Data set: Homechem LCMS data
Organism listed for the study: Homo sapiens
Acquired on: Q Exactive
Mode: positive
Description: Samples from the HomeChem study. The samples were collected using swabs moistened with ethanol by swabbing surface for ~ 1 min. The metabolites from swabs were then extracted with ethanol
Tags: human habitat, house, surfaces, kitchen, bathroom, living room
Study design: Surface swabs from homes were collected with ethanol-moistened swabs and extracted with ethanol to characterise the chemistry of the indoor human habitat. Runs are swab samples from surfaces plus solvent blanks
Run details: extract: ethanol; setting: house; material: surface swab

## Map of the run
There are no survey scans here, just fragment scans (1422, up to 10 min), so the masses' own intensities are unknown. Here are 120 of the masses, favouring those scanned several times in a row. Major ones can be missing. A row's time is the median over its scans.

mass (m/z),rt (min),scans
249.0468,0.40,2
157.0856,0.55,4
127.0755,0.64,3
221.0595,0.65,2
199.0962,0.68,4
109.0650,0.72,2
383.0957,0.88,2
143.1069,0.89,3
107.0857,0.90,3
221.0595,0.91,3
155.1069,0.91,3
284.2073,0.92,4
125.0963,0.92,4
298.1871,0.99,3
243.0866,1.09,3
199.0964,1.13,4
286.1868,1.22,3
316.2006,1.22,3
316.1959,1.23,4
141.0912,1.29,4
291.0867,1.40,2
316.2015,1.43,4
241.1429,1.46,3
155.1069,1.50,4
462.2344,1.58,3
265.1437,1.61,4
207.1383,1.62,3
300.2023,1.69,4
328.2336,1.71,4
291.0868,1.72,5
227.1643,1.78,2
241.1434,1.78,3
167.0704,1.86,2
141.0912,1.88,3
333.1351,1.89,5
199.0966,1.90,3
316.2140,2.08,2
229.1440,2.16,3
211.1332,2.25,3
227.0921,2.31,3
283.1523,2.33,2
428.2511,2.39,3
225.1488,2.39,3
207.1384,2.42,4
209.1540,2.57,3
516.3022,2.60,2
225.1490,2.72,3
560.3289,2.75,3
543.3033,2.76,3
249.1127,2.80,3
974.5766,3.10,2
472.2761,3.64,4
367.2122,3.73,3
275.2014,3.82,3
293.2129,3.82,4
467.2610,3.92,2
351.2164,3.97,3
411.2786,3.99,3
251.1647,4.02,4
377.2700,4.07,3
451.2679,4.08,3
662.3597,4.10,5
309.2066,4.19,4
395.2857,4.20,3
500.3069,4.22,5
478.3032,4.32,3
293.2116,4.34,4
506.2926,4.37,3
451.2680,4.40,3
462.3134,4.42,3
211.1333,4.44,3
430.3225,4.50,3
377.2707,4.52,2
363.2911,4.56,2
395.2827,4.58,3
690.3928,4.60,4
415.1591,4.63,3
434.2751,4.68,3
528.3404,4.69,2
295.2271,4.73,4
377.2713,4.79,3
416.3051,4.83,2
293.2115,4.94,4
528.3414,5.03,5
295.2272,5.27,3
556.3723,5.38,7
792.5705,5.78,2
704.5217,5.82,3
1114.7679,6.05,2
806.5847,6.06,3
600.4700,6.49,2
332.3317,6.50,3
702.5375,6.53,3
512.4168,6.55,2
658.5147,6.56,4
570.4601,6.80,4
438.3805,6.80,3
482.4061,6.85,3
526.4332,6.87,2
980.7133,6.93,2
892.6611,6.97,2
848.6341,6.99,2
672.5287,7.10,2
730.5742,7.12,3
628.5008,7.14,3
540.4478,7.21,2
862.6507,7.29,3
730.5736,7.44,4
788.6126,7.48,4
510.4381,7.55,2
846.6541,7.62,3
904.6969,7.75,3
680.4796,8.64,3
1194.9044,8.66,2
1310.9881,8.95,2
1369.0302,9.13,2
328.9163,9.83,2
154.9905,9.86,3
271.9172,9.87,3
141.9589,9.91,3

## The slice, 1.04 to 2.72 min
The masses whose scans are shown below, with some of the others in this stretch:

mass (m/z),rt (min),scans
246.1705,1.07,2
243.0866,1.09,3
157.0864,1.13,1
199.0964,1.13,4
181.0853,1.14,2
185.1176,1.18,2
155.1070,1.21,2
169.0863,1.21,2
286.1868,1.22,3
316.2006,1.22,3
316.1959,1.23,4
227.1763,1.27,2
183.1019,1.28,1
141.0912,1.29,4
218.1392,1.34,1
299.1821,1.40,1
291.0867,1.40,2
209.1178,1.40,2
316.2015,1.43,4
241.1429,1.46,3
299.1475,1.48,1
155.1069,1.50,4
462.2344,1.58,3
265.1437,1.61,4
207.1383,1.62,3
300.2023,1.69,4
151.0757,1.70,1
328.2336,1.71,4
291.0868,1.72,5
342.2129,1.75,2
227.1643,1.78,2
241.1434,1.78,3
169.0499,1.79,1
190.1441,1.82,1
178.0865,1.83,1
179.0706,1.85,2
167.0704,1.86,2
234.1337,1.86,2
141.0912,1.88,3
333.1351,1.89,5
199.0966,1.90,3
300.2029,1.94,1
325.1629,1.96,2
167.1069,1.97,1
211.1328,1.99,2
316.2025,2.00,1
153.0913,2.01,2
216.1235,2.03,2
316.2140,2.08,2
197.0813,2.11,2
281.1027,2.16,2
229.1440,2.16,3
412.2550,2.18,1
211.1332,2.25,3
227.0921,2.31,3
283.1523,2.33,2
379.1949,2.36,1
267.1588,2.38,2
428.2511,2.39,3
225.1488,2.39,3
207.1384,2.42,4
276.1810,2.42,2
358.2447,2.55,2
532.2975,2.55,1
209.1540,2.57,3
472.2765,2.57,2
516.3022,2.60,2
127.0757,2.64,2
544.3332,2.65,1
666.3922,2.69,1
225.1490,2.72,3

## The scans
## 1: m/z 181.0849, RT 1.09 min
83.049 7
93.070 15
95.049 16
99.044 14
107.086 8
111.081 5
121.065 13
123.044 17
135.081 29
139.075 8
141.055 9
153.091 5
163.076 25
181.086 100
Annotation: Ion formula C10H13O3+; adduct and structure open.
Peak assignments:
83.049 = C5H7O+ (loss of C5H6O2)
93.070 = C7H9+ (loss of C3H4O3)
95.049 = C6H7O+ (loss of C4H6O2)
99.044 = C5H7O2+ (loss of C5H6O)
107.086 = C8H11+ (loss of C2H2O3)
111.081 = C7H11O+ (loss of C3H2O2)
121.065 = C8H9O+ (loss of C2H4O2)
123.044 = C7H7O2+ (loss of C3H6O)
135.081 = C9H11O+ (loss of CH2O2)
139.075 = C8H11O2+ (loss of C2H2O)
141.055 = C7H9O3+ (loss of C3H4)
153.091 = C9H13O2+ (loss of CO)
163.076 = C10H11O2+ (loss of H2O)
181.086 = C10H13O3+ (precursor)

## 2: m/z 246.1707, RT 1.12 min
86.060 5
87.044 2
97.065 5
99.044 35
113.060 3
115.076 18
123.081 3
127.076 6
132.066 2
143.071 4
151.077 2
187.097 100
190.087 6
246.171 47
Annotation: Best ion formula, uncertain: C12H24NO4+.
Peak assignments:
86.060 = C4H8NO+
97.065 = C6H9O+
99.044 = C5H7O2+
115.076 = C6H11O2+
127.076 = C7H11O2+
187.097 = C9H15O4+ (loss of C3H9N)
246.171 = C12H24NO4+ (precursor)

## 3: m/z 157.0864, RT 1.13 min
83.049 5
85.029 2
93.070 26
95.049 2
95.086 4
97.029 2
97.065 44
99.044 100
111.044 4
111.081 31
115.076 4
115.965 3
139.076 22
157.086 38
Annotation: Ion C8H13O3+, likely [M+H]+ of C8H12O3; structure open.
Peak assignments:
83.049 = C5H7O+ (loss of C3H6O2)
93.070 = C7H9+ (loss of CH2O2 + H2O)
95.086 = C7H11+ (loss of CH2O3)
97.065 = C6H9O+ (loss of C2H4O2)
99.044 = C5H7O2+ (loss of C3H6O)
111.044 = C6H7O2+ (loss of C2H6O)
111.081 = C7H11O+ (loss of CH2O2)
115.076 = C6H11O2+ (loss of C2H2O)
139.076 = C8H11O2+ (loss of H2O)
157.086 = C8H13O3+ (precursor)
Chance of each structure for C8H12O3 [M+H]+:
6-(2-oxopropyl)oxan-2-one, CC(=O)CC1CCCC(=O)O1 (0.19)
3-(3-oxobutyl)oxolan-2-one, CC(=O)CCC1CCOC1=O (0.10)
CC(=O)CC1(C)CCC(=O)O1 (in silico) (0.05)
other (0.66)

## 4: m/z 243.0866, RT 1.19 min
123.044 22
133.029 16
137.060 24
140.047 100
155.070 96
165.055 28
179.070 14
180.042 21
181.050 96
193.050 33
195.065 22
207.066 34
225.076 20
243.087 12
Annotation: Ion C11H15O6+, likely [M+H]+ of C11H14O6; structure open.
Peak assignments:
123.044 = C7H7O2+
133.029 = C8H5O2+
137.060 = C8H9O2+
140.047 = C7H8O3+•
155.070 = C8H11O3+ (loss of C3H4O3)
165.055 = C9H9O3+ (loss of C2H6O3)
179.070 = C10H11O3+ (loss of CH2O2 + H2O)
180.042 = C9H8O4+•
181.050 = C9H9O4+ (loss of C2H6O2)
193.050 = C10H9O4+
195.065 = C10H11O4+ (loss of CH4O2)
207.066 = C11H11O4+ (loss of 2 H2O)
225.076 = C11H13O5+ (loss of H2O)
243.087 = C11H15O6+ (precursor)
Chance of each structure for C11H14O6 [M+H]+:
2,3-dihydroxy-1-(4-hydroxy-3,5-dimethoxyphenyl)propan-1-one, COc1cc(C(=O)C(O)CO)cc(OC)c1O (0.48)
methyl 2-hydroxy-2-(4-hydroxy-3,5-dimethoxyphenyl)acetate, COC(=O)C(O)c1cc(OC)c(O)c(OC)c1 (0.04)
other (0.48)

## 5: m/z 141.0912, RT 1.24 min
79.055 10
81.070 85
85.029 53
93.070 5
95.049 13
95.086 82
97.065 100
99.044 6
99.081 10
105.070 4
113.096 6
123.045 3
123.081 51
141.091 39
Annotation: Ion formula C8H13O2+; adduct and structure open.
Peak assignments:
79.055 = C6H7+ (loss of C2H6O2)
81.070 = C6H9+ (loss of C2H4O2)
85.029 = C4H5O2+ (loss of C4H8)
93.070 = C7H9+ (loss of CH4O2)
95.049 = C6H7O+ (loss of C2H6O)
95.086 = C7H11+ (loss of CH2O2)
97.065 = C6H9O+ (loss of C2H4O)
99.044 = C5H7O2+ (loss of C3H6)
99.081 = C6H11O+ (loss of C2H2O)
113.096 = C7H13O+ (loss of CO)
123.081 = C8H11O+ (loss of H2O)
141.091 = C8H13O2+ (precursor)
Chance of each structure:
3-(oxan-2-yl)propanoic acid, O=C(O)CCC1CCCCO1 as [M+H-H2O]+ (0.11)
Dimedone, CC1(C)CC(=O)CC(=O)C1 as [M+H]+ (0.10)
5-(1-hydroxy-2-methylpropyl)oxolan-2-one, CC(C)C(O)C1CCC(=O)O1 as [M+H-H2O]+ (0.06)
other (0.73)

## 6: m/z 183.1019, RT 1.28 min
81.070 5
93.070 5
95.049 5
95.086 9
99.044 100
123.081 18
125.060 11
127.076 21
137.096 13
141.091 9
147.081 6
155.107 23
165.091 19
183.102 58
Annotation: Ion formula C10H15O3+; adduct and structure open. Possibly formed in the source.
Peak assignments:
81.070 = C6H9+
93.070 = C7H9+ (loss of C3H6O3)
95.049 = C6H7O+ (loss of C4H8O2)
95.086 = C7H11+ (loss of C3H4O3)
99.044 = C5H7O2+ (loss of C5H8O)
123.081 = C8H11O+ (loss of C2H4O2)
125.060 = C7H9O2+ (loss of C3H6O)
127.076 = C7H11O2+ (loss of C3H4O)
137.096 = C9H13O+ (loss of CH2O2)
141.091 = C8H13O2+ (loss of C2H2O)
147.081 = C10H11O+ (loss of 2 H2O)
155.107 = C9H15O2+ (loss of CO)
165.091 = C10H13O2+ (loss of H2O)
183.102 = C10H15O3+ (precursor)

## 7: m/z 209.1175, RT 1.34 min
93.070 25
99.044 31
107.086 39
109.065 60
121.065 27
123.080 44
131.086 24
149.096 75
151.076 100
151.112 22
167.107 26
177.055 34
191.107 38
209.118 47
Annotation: Ion formula C12H17O3+; adduct and structure open.
Peak assignments:
93.070 = C7H9+
99.044 = C5H7O2+
107.086 = C8H11+
109.065 = C7H9O+
121.065 = C8H9O+ (loss of C4H8O2)
123.080 = C8H11O+ (loss of C4H6O2)
131.086 = C10H11+ (loss of C2H6O3)
149.096 = C10H13O+ (loss of C2H4O2)
151.076 = C9H11O2+ (loss of C3H6O)
151.112 = C10H15O+ (loss of C2H2O2)
167.107 = C10H15O2+ (loss of C2H2O)
191.107 = C12H15O2+ (loss of H2O)
209.118 = C12H17O3+ (precursor)

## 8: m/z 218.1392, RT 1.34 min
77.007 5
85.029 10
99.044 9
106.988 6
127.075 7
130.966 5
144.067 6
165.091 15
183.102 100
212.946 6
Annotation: Ion C10H20NO4+, likely [M+NH4]+ of C10H16O4; structure open.
Peak assignments:
85.029 = C4H5O2+
99.044 = C5H7O2+
127.075 = C7H11O2+ (loss of C3H9NO2)
165.091 = C10H13O2+ (loss of 2 H2O + NH3)
183.102 = C10H15O3+ (loss of H2O + NH3)
Chance of each structure for C10H16O4 [M+NH4]+:
6,9-dioxo-decanoic acid, CC(=O)CCC(=O)CCCCC(=O)O (0.44)
other (0.56)

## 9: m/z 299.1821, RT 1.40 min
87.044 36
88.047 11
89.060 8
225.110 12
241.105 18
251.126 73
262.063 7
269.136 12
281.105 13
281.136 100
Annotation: Best ion formula, uncertain: C11H27N2O7+. Another ion of the same compound would help confirm this.

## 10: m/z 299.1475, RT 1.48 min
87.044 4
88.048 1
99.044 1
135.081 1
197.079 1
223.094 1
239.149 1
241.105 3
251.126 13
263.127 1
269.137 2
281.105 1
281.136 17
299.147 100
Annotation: Ion C13H24NaO6+, likely [M+Na]+ of C13H24O6; structure open.
Peak assignments:
87.044 = C4H7O2+
99.044 = C5H7O2+
135.081 = C9H11O+
197.079 = C8H14NaO4+
223.094 = C10H16NaO4+ (loss of C3H8O2)
239.149 = C10H23O6+ (loss of C3HNa)
241.105 = C10H18NaO5+ (loss of C3H6O)
251.126 = C12H20NaO4+ (loss of CH4O2)
269.137 = C12H22NaO5+ (loss of CH2O)
281.136 = C13H22NaO5+ (loss of H2O)
299.147 = C13H24NaO6+ (precursor)

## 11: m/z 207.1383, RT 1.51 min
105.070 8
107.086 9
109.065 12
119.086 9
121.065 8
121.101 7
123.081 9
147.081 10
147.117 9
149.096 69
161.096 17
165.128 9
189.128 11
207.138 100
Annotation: Ion formula C13H19O2+; adduct and structure open.
Peak assignments:
105.070 = C8H9+
107.086 = C8H11+
109.065 = C7H9O+ (loss of C6H10O)
119.086 = C9H11+ (loss of C4H8O2)
121.065 = C8H9O+ (loss of C5H10O)
121.101 = C9H13+ (loss of C4H6O2)
123.081 = C8H11O+ (loss of C5H8O)
147.081 = C10H11O+ (loss of C3H8O)
147.117 = C11H15+ (loss of C2H4O2)
149.096 = C10H13O+ (loss of C3H6O)
161.096 = C11H13O+ (loss of C2H6O)
165.128 = C11H17O+ (loss of C2H2O)
189.128 = C13H17O+ (loss of H2O)
207.138 = C13H19O2+ (precursor)
Chance of each structure for C13H18O2 [M+H]+:
3,5,5-trimethyl-4-[(E)-3-oxobut-1-enyl]cyclohex-3-en-1-one, CC(=O)C=CC1=C(C)CC(=O)CC1(C)C (0.10)
4-Oxo-b-ionone, CC(=O)C=CC1=C(C)C(=O)CCC1(C)C (0.05)
other (0.85)

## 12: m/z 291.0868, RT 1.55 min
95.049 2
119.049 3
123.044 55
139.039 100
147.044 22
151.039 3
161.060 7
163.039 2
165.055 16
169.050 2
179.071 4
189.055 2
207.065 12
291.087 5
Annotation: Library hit: epicatechin; C15H14O6; [M+H]+; Oc1cc(O)c2c(c1)OC(c1ccc(O)c(O)c1)C(O)C2. Ambiguous: 3`,4,4`,5,7-Pentahydroxyflavan (Oc1cc(O)c2c(c1)OC(c1ccc(O)c(O)c1)CC2O) fits too.
Peak assignments:
95.049 = C6H7O+
119.049 = C8H7O+
123.044 = C7H7O2+
139.039 = C7H7O3+
147.044 = C9H7O2+
151.039 = C8H7O3+
161.060 = C10H9O2+
163.039 = C9H7O3+
165.055 = C9H9O3+
169.050 = C8H9O4+
179.071 = C10H11O3+
189.055 = C11H9O3+
207.065 = C11H11O4+ (loss of C4H4O2)
291.087 = C15H15O6+ (precursor)

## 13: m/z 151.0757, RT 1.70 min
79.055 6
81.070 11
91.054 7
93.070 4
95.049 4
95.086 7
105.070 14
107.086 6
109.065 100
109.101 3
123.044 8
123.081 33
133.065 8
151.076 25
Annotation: Ion formula C9H11O2+; adduct and structure open.
Peak assignments:
79.055 = C6H7+ (loss of C3H4O2)
81.070 = C6H9+ (loss of C3H2O2)
91.054 = C7H7+ (loss of C2H4O2)
95.049 = C6H7O+ (loss of C3H4O)
95.086 = C7H11+ (loss of C2O2)
105.070 = C8H9+ (loss of CH2O2)
107.086 = C8H11+ (loss of CO2)
109.065 = C7H9O+ (loss of C2H2O)
123.044 = C7H7O2+ (loss of C2H4)
123.081 = C8H11O+ (loss of CO)
133.065 = C9H9O+ (loss of H2O)
151.076 = C9H11O2+ (precursor)

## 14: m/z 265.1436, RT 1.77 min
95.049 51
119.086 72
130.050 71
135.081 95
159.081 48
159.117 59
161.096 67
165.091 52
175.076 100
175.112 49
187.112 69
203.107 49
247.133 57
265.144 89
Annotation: Ion formula C15H21O4+; adduct and structure open.
Peak assignments:
95.049 = C6H7O+
119.086 = C9H11+
135.081 = C9H11O+
159.081 = C11H11O+
159.117 = C12H15+
161.096 = C11H13O+
165.091 = C10H13O2+
175.076 = C11H11O2+ (loss of C4H10O2)
175.112 = C12H15O+ (loss of C3H6O3)
187.112 = C13H15O+ (loss of C2H6O3)
203.107 = C13H15O2+ (loss of C2H6O2)
247.133 = C15H19O3+ (loss of H2O)
265.144 = C15H21O4+ (precursor)

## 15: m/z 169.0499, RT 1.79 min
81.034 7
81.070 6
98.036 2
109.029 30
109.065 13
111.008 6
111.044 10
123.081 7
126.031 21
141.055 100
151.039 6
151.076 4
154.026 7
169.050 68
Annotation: Ion formula C8H9O4+; adduct and structure open.
Peak assignments:
81.034 = C5H5O+ (loss of C3H4O3)
81.070 = C6H9+ (loss of C2O4)
109.029 = C6H5O2+ (loss of C2H4O2)
111.008 = C5H3O3+ (loss of C3H6O)
111.044 = C6H7O2+ (loss of C2H2O2)
126.031 = C6H6O3+•
141.055 = C7H9O3+ (loss of CO)
151.039 = C8H7O3+ (loss of H2O)
169.050 = C8H9O4+ (precursor)

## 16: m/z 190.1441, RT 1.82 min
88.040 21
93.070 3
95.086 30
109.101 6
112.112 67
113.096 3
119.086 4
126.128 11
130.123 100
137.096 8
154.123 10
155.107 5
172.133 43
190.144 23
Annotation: Ion C9H20NO3+, likely [M+H]+ of C9H19NO3; structure open.
Peak assignments:
88.040 = C3H6NO2+
95.086 = C7H11+
109.101 = C8H13+
112.112 = C7H14N+ (loss of C2H6O3)
126.128 = C8H16N+ (loss of CH2O2 + H2O)
130.123 = C7H16NO+ (loss of C2H4O2)
137.096 = C9H13O+ (loss of 2 H2O + NH3)
154.123 = C9H16NO+ (loss of 2 H2O)
155.107 = C9H15O2+ (loss of H2O + NH3)
172.133 = C9H18NO2+ (loss of H2O)
190.144 = C9H20NO3+ (precursor)
Chance of each structure for C9H19NO3 [M+H]+:
CCCCCC(O)C(N)CC(=O)O (in silico) (0.19)
CCCCC(O)CC(N)CC(=O)O (in silico) (0.03)
other (0.78)

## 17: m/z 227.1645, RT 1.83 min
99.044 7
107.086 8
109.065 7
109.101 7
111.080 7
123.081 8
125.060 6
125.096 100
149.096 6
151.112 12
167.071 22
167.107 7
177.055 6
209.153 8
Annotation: Ion C13H23O3+, likely [M+H]+ of C13H22O3; structure open.
Peak assignments:
99.044 = C5H7O2+
107.086 = C8H11+
109.065 = C7H9O+
109.101 = C8H13+
111.080 = C7H11O+
123.081 = C8H11O+
125.060 = C7H9O2+
125.096 = C8H13O+
149.096 = C10H13O+
151.112 = C10H15O+ (loss of C3H8O2)
167.107 = C10H15O2+ (loss of C3H8O)
209.153 = C13H21O2+ (loss of H2O)

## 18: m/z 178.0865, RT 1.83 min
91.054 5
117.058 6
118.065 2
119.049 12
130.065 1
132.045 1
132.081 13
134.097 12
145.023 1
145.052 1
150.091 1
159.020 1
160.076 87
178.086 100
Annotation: Ion C10H12NO2+, likely [M+H]+ of C10H11NO2; structure open.
Peak assignments:
91.054 = C7H7+ (loss of C3H5NO2)
119.049 = C8H7O+ (loss of C2H5NO)
132.081 = C9H10N+ (loss of CH2O2)
134.097 = C9H12N+ (loss of CO2)
160.076 = C10H10NO+ (loss of H2O)
178.086 = C10H12NO2+ (precursor)
Chance of each structure for C10H11NO2 [M+H]+:
CN1CC23CC1C=CC2=CC(=O)O3 (0.07)
3-(methylaminomethyl)-3H-2-benzofuran-1-one, CNCC1OC(=O)c2ccccc21 (0.06)
other (0.87)

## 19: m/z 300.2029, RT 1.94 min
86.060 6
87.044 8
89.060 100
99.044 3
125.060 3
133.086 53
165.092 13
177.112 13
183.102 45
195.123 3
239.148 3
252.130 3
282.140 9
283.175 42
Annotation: Hexaethylene glycol, OCCOCCOCCOCCOCCOCCO; C12H26O7, [M+NH4]+. No standard was run. Class: Organooxygen compounds.
Peak assignments:
87.044 = C4H7O2+
89.060 = C4H9O2+ (*CCOCCO)
133.086 = C6H13O3+ (*CCOCCOCCO)
165.092 = C10H13O2+
183.102 = C10H15O3+
283.175 = C12H27O7+ (loss of NH3)
Chance of each structure for C12H26O7 [M+NH4]+:
Hexaethylene glycol, OCCOCCOCCOCCOCCOCCO (0.91)
other (0.09)

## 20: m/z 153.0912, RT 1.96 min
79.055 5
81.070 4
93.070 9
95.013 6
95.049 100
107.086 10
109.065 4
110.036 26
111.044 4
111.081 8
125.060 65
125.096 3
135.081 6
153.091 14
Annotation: Ion formula C9H13O2+; adduct and structure open.
Peak assignments:
79.055 = C6H7+ (loss of C3H6O2)
93.070 = C7H9+ (loss of C2H4O2)
95.013 = C5H3O2+ (loss of C4H10)
95.049 = C6H7O+ (loss of C3H6O)
107.086 = C8H11+ (loss of CH2O2)
109.065 = C7H9O+ (loss of C2H4O)
110.036 = C6H6O2+•
111.044 = C6H7O2+ (loss of C3H6)
111.081 = C7H11O+ (loss of C2H2O)
125.060 = C7H9O2+ (loss of C2H4)
135.081 = C9H11O+ (loss of H2O)
153.091 = C9H13O2+ (precursor)

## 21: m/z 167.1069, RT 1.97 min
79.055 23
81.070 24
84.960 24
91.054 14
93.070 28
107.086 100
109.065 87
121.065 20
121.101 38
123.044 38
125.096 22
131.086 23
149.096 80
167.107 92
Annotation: Ion formula C10H15O2+; adduct and structure open.
Peak assignments:
79.055 = C6H7+ (loss of C4H8O2)
81.070 = C6H9+ (loss of C4H6O2)
91.054 = C7H7+ (loss of C3H8O2)
93.070 = C7H9+ (loss of C3H6O2)
107.086 = C8H11+ (loss of C2H4O2)
109.065 = C7H9O+ (loss of C3H6O)
121.065 = C8H9O+ (loss of C2H6O)
121.101 = C9H13+ (loss of CH2O2)
123.044 = C7H7O2+ (loss of C3H8)
125.096 = C8H13O+ (loss of C2H2O)
131.086 = C10H11+ (loss of 2 H2O)
149.096 = C10H13O+ (loss of H2O)
167.107 = C10H15O2+ (precursor)

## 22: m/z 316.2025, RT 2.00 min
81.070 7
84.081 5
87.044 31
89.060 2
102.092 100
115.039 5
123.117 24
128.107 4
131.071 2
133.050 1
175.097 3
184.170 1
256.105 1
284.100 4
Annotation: Tentative formulas, best first: C18H26N3O2+ 0.84. If right, neutral C18H25N3O2, [M+H]+. Assuming C18H26N3O2+: peaks explained: 128.107 C7H14NO+, 123.117 C9H15+, 102.092 C5H12NO+, 87.044 C4H7O2+, 84.081 C5H10N+, 81.070 C6H9+.

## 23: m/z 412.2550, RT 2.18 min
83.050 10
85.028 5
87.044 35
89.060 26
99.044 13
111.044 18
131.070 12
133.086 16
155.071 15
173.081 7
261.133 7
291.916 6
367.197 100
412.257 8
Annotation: Losses from the precursor: C2H7N to 367.197. Tentative formulas, best first: C18H38NO9+ 0.86. Assuming C18H38NO9+: fragment formulas: 367.197 C16H31O9+, 173.081 C8H13O4+, 155.071 C8H11O3+, 133.086 C6H13O3+, 131.070 C6H11O3+, 111.044 C6H7O2+, 99.044 C5H7O2+, 89.060 C4H9O2+, 87.044 C4H7O2+, 85.028 C4H5O2+, 83.050 C5H7O+.

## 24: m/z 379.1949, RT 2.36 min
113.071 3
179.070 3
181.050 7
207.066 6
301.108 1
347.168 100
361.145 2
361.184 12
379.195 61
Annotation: Ion C15H32NaO9+, likely [M+Na]+ of C15H32O9; structure open. Another ion of the same compound would help confirm this.
Peak assignments:
181.050 = C9H9O4+
347.168 = C14H28NaO8+ (loss of CH4O)
361.184 = C15H30NaO8+ (loss of H2O)
379.195 = C15H32NaO9+ (precursor)

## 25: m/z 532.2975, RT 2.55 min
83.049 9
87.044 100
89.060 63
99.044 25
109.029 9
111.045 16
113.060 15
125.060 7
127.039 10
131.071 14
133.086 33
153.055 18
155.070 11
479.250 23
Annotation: Tentative formulas, best first: C22H46NO13+ 0.52. If right, neutral C22H42O13, [M+NH4]+. Assuming C22H46NO13+: peaks explained: 479.250 C22H39O11+, 155.070 C8H11O3+, 153.055 C8H9O3+, 133.086 C6H13O3+, 131.071 C6H11O3+, 127.039 C6H7O3+, 125.060 C7H9O2+, 113.060 C6H9O2+, 111.045 C6H7O2+, 109.029 C6H5O2+, 99.044 C5H7O2+, 89.060 C4H9O2+, 87.044 C4H7O2+, 83.049 C5H7O+.

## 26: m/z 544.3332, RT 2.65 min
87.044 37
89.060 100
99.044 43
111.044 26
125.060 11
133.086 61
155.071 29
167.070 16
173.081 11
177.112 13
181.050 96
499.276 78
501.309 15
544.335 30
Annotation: Best ion formula, uncertain: C24H50NO12+.
Peak assignments:
87.044 = C4H7O2+
89.060 = C4H9O2+
99.044 = C5H7O2+
111.044 = C6H7O2+
125.060 = C7H9O2+
133.086 = C6H13O3+
155.071 = C8H11O3+
167.070 = C9H11O3+
173.081 = C8H13O4+
177.112 = C8H17O4+
181.050 = C9H9O4+
499.276 = C22H43O12+ (loss of C2H7N)
544.335 = C24H50NO12+ (precursor)

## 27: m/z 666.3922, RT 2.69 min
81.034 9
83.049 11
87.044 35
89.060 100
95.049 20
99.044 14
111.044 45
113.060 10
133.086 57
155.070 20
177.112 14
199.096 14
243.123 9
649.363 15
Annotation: Losses from the precursor: NH3 to 649.363. Tentative formulas, best first: C28H60NO16+ 0.54. If right, neutral C28H56O16, [M+NH4]+. Assuming C28H60NO16+: peaks explained: 649.363 C28H57O16+, 243.123 C12H19O5+, 199.096 C10H15O4+, 177.112 C8H17O4+, 155.070 C8H11O3+, 133.086 C6H13O3+, 113.060 C6H9O2+, 111.044 C6H7O2+, 99.044 C5H7O2+, 95.049 C6H7O+, 89.060 C4H9O2+, 87.044 C4H7O2+, 83.049 C5H7O+, 81.034 C5H5O+.

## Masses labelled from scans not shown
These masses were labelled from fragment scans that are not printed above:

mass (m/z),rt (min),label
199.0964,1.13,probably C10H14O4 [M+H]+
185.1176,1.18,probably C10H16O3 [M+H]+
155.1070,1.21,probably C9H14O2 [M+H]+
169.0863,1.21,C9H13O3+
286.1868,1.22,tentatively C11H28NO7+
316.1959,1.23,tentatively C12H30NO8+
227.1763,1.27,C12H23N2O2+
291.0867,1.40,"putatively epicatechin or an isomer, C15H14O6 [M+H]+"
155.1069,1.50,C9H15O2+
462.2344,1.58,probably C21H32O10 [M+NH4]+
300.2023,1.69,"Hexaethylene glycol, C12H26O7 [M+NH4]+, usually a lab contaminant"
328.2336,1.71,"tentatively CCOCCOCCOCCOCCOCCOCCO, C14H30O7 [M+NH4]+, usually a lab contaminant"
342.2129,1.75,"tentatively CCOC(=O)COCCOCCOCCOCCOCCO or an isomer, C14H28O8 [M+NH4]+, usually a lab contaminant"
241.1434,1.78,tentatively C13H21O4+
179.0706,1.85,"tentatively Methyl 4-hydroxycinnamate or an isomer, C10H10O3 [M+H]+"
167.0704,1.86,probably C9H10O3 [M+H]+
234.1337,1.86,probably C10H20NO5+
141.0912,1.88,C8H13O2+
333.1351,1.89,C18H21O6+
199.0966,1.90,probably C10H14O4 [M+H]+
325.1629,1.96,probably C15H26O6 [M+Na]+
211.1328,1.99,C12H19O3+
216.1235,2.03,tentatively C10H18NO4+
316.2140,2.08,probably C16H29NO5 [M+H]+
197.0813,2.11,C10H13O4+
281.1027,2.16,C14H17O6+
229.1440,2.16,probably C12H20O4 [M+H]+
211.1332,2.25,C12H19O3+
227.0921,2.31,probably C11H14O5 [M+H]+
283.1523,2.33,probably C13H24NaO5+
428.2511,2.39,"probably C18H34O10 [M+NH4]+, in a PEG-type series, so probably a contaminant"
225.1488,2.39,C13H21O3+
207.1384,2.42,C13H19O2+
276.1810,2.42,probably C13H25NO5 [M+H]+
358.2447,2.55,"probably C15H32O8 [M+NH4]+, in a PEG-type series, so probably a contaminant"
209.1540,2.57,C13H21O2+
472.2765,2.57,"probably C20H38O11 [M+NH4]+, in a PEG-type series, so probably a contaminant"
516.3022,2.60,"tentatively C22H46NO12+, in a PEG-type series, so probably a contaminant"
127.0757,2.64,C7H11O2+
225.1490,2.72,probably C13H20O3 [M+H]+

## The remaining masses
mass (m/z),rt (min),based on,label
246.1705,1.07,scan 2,tentatively C12H24NO4+
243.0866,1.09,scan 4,probably C11H14O6 [M+H]+
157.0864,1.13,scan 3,probably C8H12O3 [M+H]+
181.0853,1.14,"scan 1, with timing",probably [M+H-H2O]+ of the molecule that gives 199.0964 (C10H14O4)
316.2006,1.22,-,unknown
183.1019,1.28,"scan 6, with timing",probably [M+H-H2O]+ of the molecule that gives 218.1392 (C10H16O4)
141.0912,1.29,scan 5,C8H13O2+
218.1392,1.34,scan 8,probably C10H16O4 [M+NH4]+
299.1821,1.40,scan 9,tentatively C11H27N2O7+
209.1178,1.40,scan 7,C12H17O3+
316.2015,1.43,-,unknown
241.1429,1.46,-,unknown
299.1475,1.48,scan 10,probably C13H24O6 [M+Na]+
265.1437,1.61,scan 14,C15H21O4+
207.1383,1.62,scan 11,C13H19O2+
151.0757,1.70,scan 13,C9H11O2+
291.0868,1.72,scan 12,"putatively epicatechin or an isomer, C15H14O6 [M+H]+"
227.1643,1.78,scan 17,probably C13H22O3 [M+H]+
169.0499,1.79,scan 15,C8H9O4+
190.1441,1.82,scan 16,probably C9H19NO3 [M+H]+
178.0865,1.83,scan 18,probably C10H11NO2 [M+H]+
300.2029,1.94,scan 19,"Hexaethylene glycol, C12H26O7 [M+NH4]+, usually a lab contaminant"
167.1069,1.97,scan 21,C10H15O2+
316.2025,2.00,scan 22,unknown
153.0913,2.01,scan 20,C9H13O2+
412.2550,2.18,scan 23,unknown
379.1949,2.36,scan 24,probably C15H32O9 [M+Na]+
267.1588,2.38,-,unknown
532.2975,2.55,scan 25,unknown
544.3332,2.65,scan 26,tentatively C24H50NO12+
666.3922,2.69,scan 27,unknown

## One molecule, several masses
- At 1.13 min, 2 masses probably come from one molecule, C10H14O4: 199.0964 [M+H]+ and 181.0853 [M+H-H2O]+.
- At 1.34 min, 2 masses probably come from one molecule, C10H16O4: 218.1392 [M+NH4]+ and 183.1019 [M+H-H2O]+.